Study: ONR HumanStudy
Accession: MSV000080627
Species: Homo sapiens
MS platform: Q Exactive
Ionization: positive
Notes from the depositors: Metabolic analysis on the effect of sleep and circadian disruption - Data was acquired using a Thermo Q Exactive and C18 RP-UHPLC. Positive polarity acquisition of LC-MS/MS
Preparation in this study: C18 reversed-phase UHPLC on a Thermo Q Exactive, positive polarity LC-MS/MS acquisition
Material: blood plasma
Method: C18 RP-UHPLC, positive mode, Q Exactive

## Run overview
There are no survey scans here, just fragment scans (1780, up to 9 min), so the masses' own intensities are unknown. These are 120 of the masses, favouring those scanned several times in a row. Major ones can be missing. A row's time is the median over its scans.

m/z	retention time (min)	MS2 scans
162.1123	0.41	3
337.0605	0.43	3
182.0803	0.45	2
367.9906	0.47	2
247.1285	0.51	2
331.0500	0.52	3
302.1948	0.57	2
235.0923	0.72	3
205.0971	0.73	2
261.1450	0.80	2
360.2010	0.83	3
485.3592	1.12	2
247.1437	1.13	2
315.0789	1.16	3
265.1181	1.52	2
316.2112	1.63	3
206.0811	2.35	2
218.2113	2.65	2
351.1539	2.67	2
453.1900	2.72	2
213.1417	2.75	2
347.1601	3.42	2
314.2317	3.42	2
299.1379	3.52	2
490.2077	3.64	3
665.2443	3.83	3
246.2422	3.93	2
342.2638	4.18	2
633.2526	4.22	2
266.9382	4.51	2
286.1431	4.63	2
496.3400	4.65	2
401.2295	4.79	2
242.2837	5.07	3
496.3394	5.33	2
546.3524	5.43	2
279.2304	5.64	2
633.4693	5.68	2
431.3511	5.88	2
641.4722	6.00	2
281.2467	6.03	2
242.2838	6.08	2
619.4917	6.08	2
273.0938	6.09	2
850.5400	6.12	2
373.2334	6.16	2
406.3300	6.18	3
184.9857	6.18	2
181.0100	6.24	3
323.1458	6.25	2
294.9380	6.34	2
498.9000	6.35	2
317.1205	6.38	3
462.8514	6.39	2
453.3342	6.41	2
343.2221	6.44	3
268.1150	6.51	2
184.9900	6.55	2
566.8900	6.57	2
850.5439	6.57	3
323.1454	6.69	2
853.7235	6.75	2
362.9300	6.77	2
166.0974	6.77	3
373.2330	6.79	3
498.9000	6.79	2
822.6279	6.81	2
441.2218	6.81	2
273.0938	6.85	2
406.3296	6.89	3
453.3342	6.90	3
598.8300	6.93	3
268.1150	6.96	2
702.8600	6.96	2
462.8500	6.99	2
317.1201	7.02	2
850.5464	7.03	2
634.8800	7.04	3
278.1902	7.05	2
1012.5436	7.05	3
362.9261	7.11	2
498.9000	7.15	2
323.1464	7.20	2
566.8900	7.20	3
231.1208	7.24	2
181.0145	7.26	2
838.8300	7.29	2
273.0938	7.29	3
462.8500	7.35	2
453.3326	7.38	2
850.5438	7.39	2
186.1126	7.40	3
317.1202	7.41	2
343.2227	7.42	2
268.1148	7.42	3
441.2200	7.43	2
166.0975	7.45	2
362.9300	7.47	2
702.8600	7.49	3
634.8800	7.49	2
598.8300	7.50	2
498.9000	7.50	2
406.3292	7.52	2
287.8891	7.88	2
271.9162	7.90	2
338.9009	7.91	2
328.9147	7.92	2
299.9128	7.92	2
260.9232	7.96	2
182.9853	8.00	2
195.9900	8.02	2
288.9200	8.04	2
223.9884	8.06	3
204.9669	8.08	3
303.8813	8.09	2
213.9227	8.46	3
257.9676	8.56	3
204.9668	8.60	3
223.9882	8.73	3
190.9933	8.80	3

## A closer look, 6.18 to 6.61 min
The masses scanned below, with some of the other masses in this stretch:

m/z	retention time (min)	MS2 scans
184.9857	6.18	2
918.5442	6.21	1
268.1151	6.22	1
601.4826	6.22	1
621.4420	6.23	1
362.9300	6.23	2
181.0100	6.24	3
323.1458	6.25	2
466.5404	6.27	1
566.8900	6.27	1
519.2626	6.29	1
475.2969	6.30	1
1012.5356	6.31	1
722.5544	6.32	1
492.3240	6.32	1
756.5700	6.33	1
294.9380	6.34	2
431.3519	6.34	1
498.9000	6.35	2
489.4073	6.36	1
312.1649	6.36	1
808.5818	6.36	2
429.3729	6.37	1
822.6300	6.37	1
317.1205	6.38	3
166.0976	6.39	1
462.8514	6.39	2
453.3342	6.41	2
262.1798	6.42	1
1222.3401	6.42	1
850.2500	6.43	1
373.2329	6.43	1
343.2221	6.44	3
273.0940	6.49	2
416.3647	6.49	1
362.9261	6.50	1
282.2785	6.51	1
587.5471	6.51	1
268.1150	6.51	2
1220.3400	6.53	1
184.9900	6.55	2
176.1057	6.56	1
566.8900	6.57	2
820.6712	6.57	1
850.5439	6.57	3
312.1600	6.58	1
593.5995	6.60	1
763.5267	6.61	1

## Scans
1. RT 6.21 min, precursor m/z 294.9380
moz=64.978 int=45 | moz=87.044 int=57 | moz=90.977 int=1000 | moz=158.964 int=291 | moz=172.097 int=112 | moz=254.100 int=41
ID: Likely salt cluster ion. Confidence 0.80.

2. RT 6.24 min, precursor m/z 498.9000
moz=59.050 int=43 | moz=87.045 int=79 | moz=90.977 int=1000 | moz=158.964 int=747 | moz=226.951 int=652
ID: Likely salt cluster ion. Confidence 0.96.

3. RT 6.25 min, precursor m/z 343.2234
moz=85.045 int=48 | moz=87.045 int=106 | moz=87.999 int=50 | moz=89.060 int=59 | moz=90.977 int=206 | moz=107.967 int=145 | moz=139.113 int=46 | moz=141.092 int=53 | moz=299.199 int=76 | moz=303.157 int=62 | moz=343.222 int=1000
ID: By mass alone: 139.113 C9H15O+, 89.060 C4H9O2+, 87.045 C4H7O2+. Commonly read as 89.060 (polyethylene glycol unit), though other structures fit. Formula: undetermined. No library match.

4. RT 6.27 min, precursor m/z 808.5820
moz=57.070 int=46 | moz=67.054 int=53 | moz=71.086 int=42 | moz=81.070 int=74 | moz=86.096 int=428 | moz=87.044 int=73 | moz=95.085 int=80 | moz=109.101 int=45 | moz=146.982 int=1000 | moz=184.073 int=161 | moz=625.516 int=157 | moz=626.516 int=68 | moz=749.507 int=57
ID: Ion formula probably C44H84NNaO8P+. Confidence 0.77. Likely class: Glycerophospholipids.
Peak formulas, by exact mass: 749.507: C41H75NaO8P+; 146.982: C2H5NaO4P+; 109.101: C8H13+; 95.085: C7H11+; 87.044: C4H7O2+; 86.096: C5H12N+; 81.070: C6H9+; 71.086: C5H11+; 67.054: C5H7+; 57.070: C4H9+

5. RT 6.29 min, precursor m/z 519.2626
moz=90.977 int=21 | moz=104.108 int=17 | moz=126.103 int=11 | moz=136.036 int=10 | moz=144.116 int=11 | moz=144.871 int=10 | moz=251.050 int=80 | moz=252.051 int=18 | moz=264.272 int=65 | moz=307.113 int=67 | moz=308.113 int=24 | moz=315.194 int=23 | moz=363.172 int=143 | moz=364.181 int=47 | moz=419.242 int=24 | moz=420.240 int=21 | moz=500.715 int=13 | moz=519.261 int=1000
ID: By mass alone: 104.108 C5H14NO+. Formula: undetermined. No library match.

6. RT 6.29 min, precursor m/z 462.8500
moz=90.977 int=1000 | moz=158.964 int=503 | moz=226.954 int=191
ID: Likely salt cluster ion: C4H8O10Cl2Na6K+. Confidence 0.87.

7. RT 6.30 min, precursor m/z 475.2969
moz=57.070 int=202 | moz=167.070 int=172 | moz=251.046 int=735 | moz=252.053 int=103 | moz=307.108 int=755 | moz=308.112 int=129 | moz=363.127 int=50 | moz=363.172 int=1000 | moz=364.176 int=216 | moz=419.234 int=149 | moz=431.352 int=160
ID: Likely formula C28H43O4P ([M+H]+, ion C28H44O4P+). Confidence 0.88. Likely class: Organic phosphoric acids and derivatives.
Peak formulas, by exact mass: 419.234: C24H36O4P+; 363.172: C20H28O4P+; 307.108: C16H20O4P+; 252.053: C12H13O4P+•; 251.046: C12H12O4P+; 57.070: C4H9+

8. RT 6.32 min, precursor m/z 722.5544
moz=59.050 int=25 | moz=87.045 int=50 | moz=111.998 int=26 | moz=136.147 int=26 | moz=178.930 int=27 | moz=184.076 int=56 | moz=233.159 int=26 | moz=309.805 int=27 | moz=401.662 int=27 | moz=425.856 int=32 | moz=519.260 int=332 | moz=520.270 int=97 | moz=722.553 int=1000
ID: Ion formula probably C42H76NO8+. This scan alone may not settle the call.

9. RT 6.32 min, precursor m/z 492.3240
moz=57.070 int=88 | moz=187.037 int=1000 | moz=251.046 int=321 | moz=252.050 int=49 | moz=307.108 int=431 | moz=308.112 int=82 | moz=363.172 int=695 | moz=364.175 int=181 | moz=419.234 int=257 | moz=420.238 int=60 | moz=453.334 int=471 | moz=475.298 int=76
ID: Elutes with scan 7, and together they fit one molecule, C28H43O4P, as [M+H]+ there and [M+NH4]+ here. That would make the ion C28H47NO4P+.
Candidates for C28H43O4P [M+NH4]+, with the chance of each: 0.38 bis(2,4-ditert-butylphenyl) hydrogen phosphate, CC(C)(C)c1ccc(OP(=O)(O)Oc2ccc(C(C)(C)C)cc2C(C)(C)C)c(C(C)(C)C)c1; 0.62 none of these
Peak formulas, by exact mass: 475.298: C28H44O4P+; 419.234: C24H36O4P+; 363.172: C20H28O4P+; 307.108: C16H20O4P+; 251.046: C12H12O4P+; 57.070: C4H9+

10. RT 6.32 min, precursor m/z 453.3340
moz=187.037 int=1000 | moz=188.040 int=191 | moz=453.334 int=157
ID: Likely formula C28H46O3 ([M+Na]+, ion C28H46NaO3+). Another ion of the same compound would help confirm this. Confidence 0.71.
Peak formulas, by exact mass: 453.334: precursor; 187.037: C9H8NaO3+

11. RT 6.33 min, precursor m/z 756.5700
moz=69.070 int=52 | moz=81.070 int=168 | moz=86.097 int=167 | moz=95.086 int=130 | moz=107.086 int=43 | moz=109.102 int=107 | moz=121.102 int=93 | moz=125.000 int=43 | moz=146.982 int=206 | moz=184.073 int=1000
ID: By mass alone: 95.086 C7H11+, 86.097 C5H12N+, 81.070 C6H9+, 69.070 C5H9+. Formula: undetermined. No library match.

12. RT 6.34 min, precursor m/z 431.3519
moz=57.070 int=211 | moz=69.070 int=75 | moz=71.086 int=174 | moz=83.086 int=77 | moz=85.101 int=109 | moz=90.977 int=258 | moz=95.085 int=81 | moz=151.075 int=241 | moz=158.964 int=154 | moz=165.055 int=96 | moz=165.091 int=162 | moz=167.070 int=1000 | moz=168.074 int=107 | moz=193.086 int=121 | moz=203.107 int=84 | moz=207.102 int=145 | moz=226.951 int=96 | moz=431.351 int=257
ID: Comes out with scan 10, and the two masses fit one molecule, C28H46O3, as [M+Na]+ there and [M+H]+ here. So this ion is probably C28H47O3+.
Candidates for C28H46O3 [M+H]+, with the chance of each: 0.25 CC(=CCC1=C(O)C(C)=C(C)C(=O)C1=O)CCCC(C)CCCC(C)CCCC(C)C; 0.19 CC1=C(C)C2=C(CCC(C)(CCCC(C)CCCC(C)CCCC(C)C)O2)C(=O)C1=O; 0.03 2-hexadecyl-2,7,8-trimethyl-3,4-dihydrochromene-5,6-dione, CCCCCCCCCCCCCCCCC1(C)CCC2=C(O1)C(C)=C(C)C(=O)C2=O; 0.53 none of these
Peak formulas, by exact mass: 431.351: precursor; 207.102: C12H15O3+; 203.107: C13H15O2+; 193.086: C11H13O3+; 167.070: C9H11O3+; 165.091: C10H13O2+; 165.055: C9H9O3+; 151.075: C9H11O2+; 95.085: C7H11+; 85.101: C6H13+; 83.086: C6H11+; 71.086: C5H11+; 69.070: C5H9+; 57.070: C4H9+

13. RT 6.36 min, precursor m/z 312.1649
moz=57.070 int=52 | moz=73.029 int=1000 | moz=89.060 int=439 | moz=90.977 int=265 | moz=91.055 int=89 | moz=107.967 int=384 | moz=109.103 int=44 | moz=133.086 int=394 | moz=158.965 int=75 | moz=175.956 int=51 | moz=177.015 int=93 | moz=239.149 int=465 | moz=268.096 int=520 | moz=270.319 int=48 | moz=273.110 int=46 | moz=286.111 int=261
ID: Composition C12H26NO8+; not identified further. Confidence 0.95. Likely class: Carboxylic acids and derivatives. This scan alone may not settle the call.
Candidates for C12H22O8 [M+NH4]+, with the chance of each: 0.16 O=COCCOCCOCCOCCOCCOC=O (in silico); 0.84 none of these
Peak formulas, by exact mass: 239.149: C10H23O6+; 133.086: C6H13O3+; 91.055: C7H7+; 89.060: C4H9O2+; 73.029: C3H5O2+; 57.070: C4H9+

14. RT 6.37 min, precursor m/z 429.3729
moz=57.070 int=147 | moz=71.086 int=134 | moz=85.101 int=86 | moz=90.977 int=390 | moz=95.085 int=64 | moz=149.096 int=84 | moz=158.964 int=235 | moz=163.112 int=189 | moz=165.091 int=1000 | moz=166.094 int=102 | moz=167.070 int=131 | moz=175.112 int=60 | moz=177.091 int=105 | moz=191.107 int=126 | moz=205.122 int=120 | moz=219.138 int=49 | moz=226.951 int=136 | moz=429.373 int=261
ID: Likely formula C29H48O2 ([M+H]+, ion C29H49O2+). Confidence 0.76. Likely class: Prenol lipids.
Candidates, with the chance of each: 0.13 Cc1c(C)c2c(c(C)c1O)CCC(C)(C=CCC(C)CCCC(C)CCCC(C)C)O2 as [M+H]+; 0.07 Cc1c(C)c2c(c(C)c1O)CCC(C)(CCCC(C)CCCC(C)CCCC(C)(C)O)O2 as [M+H-H2O]+; 0.04 13-hydroxy-alpha-tocopherol, Cc1c(C)c2c(c(C)c1O)CCC(C)(CCCC(C)CCCC(C)CCCC(C)CO)O2 as [M+H-H2O]+; 0.76 none of these
Peak formulas, by exact mass: 429.373: precursor; 219.138: C14H19O2+; 205.122: C13H17O2+; 191.107: C12H15O2+; 177.091: C11H13O2+; 175.112: C12H15O+; 165.091: C10H13O2+; 163.112: C11H15O+; 149.096: C10H13O+; 95.085: C7H11+; 85.101: C6H13+; 71.086: C5H11+; 57.070: C4H9+

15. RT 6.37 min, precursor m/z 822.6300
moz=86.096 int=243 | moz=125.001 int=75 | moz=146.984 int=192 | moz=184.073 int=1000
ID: Likely the lipid PC O-40:5 (C48H88NO7P, [M+H]+). Confidence 0.88.
Peak formulas, by exact mass: 184.073: C5H15NO4P+; 146.984: C4H4O4P+; 86.096: C5H12N+

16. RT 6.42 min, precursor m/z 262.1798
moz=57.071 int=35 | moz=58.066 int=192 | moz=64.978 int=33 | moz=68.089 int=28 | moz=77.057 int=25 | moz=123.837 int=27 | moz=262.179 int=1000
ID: Ion formula probably C16H24NO2+. This scan alone may not settle the call. Confidence 0.89.
Peak formulas, by exact mass: 262.179: precursor; 58.066: C3H8N+; 57.071: C4H9+

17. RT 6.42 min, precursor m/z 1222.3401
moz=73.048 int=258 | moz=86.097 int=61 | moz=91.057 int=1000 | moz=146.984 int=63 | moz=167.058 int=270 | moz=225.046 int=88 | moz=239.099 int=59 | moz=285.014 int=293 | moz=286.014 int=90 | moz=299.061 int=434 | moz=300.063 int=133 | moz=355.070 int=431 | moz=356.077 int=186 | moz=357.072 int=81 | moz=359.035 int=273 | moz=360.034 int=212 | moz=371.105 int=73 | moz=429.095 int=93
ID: Likely siloxane background ion. Confidence 0.95.

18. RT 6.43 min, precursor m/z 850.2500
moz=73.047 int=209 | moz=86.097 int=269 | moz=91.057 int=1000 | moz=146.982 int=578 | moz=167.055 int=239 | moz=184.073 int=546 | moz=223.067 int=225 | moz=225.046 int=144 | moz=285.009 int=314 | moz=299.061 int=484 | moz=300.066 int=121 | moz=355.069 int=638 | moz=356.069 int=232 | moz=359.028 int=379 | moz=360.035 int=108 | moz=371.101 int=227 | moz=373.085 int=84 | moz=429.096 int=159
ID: Likely siloxane background ion. Confidence 0.95.

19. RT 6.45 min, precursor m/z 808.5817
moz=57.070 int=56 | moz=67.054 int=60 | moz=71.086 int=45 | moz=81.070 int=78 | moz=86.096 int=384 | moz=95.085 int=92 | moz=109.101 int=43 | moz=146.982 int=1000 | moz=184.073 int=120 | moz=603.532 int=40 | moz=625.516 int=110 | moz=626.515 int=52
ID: Ion formula probably C44H84NNaO8P+. Confidence 0.77. Likely class: Glycerophospholipids.
Peak formulas, by exact mass: 146.982: C2H5NaO4P+; 109.101: C8H13+; 95.085: C7H11+; 86.096: C5H12N+; 81.070: C6H9+; 71.086: C5H11+; 67.054: C5H7+; 57.070: C4H9+

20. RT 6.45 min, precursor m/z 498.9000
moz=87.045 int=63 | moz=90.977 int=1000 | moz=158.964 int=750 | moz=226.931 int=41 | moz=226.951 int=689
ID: Likely salt cluster ion. Confidence 0.96.

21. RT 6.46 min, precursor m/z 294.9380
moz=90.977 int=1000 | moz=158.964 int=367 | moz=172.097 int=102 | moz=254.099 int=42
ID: Likely salt cluster ion. Confidence 0.80.

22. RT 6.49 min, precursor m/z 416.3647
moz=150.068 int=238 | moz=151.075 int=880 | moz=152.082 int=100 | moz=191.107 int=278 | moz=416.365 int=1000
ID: Ranked ion formulas (unconfirmed): C24H51NO2P+ 0.09. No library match.

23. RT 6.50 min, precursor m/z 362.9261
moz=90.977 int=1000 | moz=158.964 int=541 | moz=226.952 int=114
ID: Likely salt cluster ion. Confidence 0.94.

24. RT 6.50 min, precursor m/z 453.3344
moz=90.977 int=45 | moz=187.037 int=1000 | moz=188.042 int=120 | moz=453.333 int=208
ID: Ion formula probably C28H46NaO3+. Confidence 0.58.
Candidates for C28H46O3 [M+Na]+, with the chance of each: 0.11 Cc1c(O)cc2c(c1C=O)OC(C)(CCCC(C)CCCC(C)CCCC(C)C)CC2; 0.10 Cc1cc(O)c(C=O)c2c1OC(C)(CCCC(C)CCCC(C)CCCC(C)C)CC2; 0.06 CC(=O)c1c(O)ccc2c1OC(C)(CCCC(C)CCCC(C)CCCC(C)C)CC2; 0.04 CC(=O)c1cc2c(cc1O)OC(C)(CCCC(C)CCCC(C)CCCC(C)C)CC2; 0.69 none of these
Peak formulas, by exact mass: 453.333: precursor; 187.037: C9H8NaO3+

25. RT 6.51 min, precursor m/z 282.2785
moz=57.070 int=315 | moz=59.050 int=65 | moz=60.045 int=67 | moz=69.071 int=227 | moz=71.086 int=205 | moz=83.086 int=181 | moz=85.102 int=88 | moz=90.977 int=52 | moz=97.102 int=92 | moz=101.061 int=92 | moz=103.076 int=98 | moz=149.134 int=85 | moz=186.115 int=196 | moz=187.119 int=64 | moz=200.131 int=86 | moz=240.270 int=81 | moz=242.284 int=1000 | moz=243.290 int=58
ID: Ranked ion formulas (unconfirmed): C18H36NO+ 0.62. Top candidate: [M+H]+ of C18H35NO. Assuming C18H36NO+: assigned ions: 97.102 C7H13+, 85.102 C6H13+, 83.086 C6H11+, 71.086 C5H11+, 69.071 C5H9+, 60.045 C2H6NO+, 59.050 C3H7O+, 57.070 C4H9+. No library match.

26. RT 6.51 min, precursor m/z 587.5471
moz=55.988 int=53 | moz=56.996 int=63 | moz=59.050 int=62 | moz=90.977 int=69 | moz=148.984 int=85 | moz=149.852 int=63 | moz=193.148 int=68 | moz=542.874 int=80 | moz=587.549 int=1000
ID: Composition C36H72N2NaO2+; not identified further. Another ion of the same compound would help confirm this.

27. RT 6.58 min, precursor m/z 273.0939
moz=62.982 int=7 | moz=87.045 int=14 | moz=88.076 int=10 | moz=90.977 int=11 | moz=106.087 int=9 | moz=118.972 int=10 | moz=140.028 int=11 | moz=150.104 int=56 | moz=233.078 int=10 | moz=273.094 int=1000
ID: By mass alone: 87.045 C4H7O2+. Formula: undetermined. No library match.

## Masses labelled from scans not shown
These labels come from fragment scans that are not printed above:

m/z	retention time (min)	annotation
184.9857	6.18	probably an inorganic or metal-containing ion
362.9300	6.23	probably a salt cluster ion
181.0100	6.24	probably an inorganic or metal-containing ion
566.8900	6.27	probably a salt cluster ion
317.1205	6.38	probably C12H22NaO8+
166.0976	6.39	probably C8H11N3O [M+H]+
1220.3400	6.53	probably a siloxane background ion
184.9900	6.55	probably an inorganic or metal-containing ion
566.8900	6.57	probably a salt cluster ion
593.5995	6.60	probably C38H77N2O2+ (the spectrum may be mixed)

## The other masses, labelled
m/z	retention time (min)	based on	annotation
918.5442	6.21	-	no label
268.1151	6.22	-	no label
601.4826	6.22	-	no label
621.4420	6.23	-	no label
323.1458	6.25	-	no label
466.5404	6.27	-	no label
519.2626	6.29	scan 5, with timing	probably [M+2Na-H]+ of the molecule that gives 475.2969 (C28H43O4P)
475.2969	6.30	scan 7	probably C28H43O4P [M+H]+
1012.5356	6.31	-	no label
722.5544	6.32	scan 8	tentatively C42H76NO8+
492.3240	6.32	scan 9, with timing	probably [M+NH4]+ of the molecule that gives 475.2969 (C28H43O4P)
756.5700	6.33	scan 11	no label
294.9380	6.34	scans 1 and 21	probably a salt cluster ion
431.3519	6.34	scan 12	probably C28H46O3 [M+H]+
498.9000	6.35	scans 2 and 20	probably a salt cluster ion
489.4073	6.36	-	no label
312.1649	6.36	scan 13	probably C12H26NO8+
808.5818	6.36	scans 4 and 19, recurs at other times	tentatively C44H84NNaO8P+ (perhaps background, or a peak's tail)
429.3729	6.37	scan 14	probably C29H48O2 [M+H]+
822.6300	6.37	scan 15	likely PC O-40:5, C48H88NO7P [M+H]+
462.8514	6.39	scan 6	probably a salt cluster ion
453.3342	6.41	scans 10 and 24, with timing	probably [M+Na]+ of the molecule that gives 431.3519 (C28H46O3)
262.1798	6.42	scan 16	tentatively C16H24NO2+
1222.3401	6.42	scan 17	probably a siloxane background ion
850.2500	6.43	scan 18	probably a siloxane background ion
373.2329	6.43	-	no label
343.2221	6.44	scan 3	no label
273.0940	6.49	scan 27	no label
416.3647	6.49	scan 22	no label
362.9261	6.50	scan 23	probably a salt cluster ion
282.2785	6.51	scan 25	no label
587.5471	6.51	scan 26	probably C36H72N2NaO2+
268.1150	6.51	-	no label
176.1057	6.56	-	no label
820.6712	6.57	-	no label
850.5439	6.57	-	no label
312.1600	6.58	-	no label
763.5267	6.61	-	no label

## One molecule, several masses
- At 6.30 min, 3 masses probably come from one molecule, C28H43O4P: 475.2969 [M+H]+, 492.3240 [M+NH4]+ and 519.2626 [M+2Na-H]+.
- At 6.34 min, 2 masses probably come from one molecule, C28H46O3: 431.3519 [M+H]+ and 453.3342 [M+Na]+.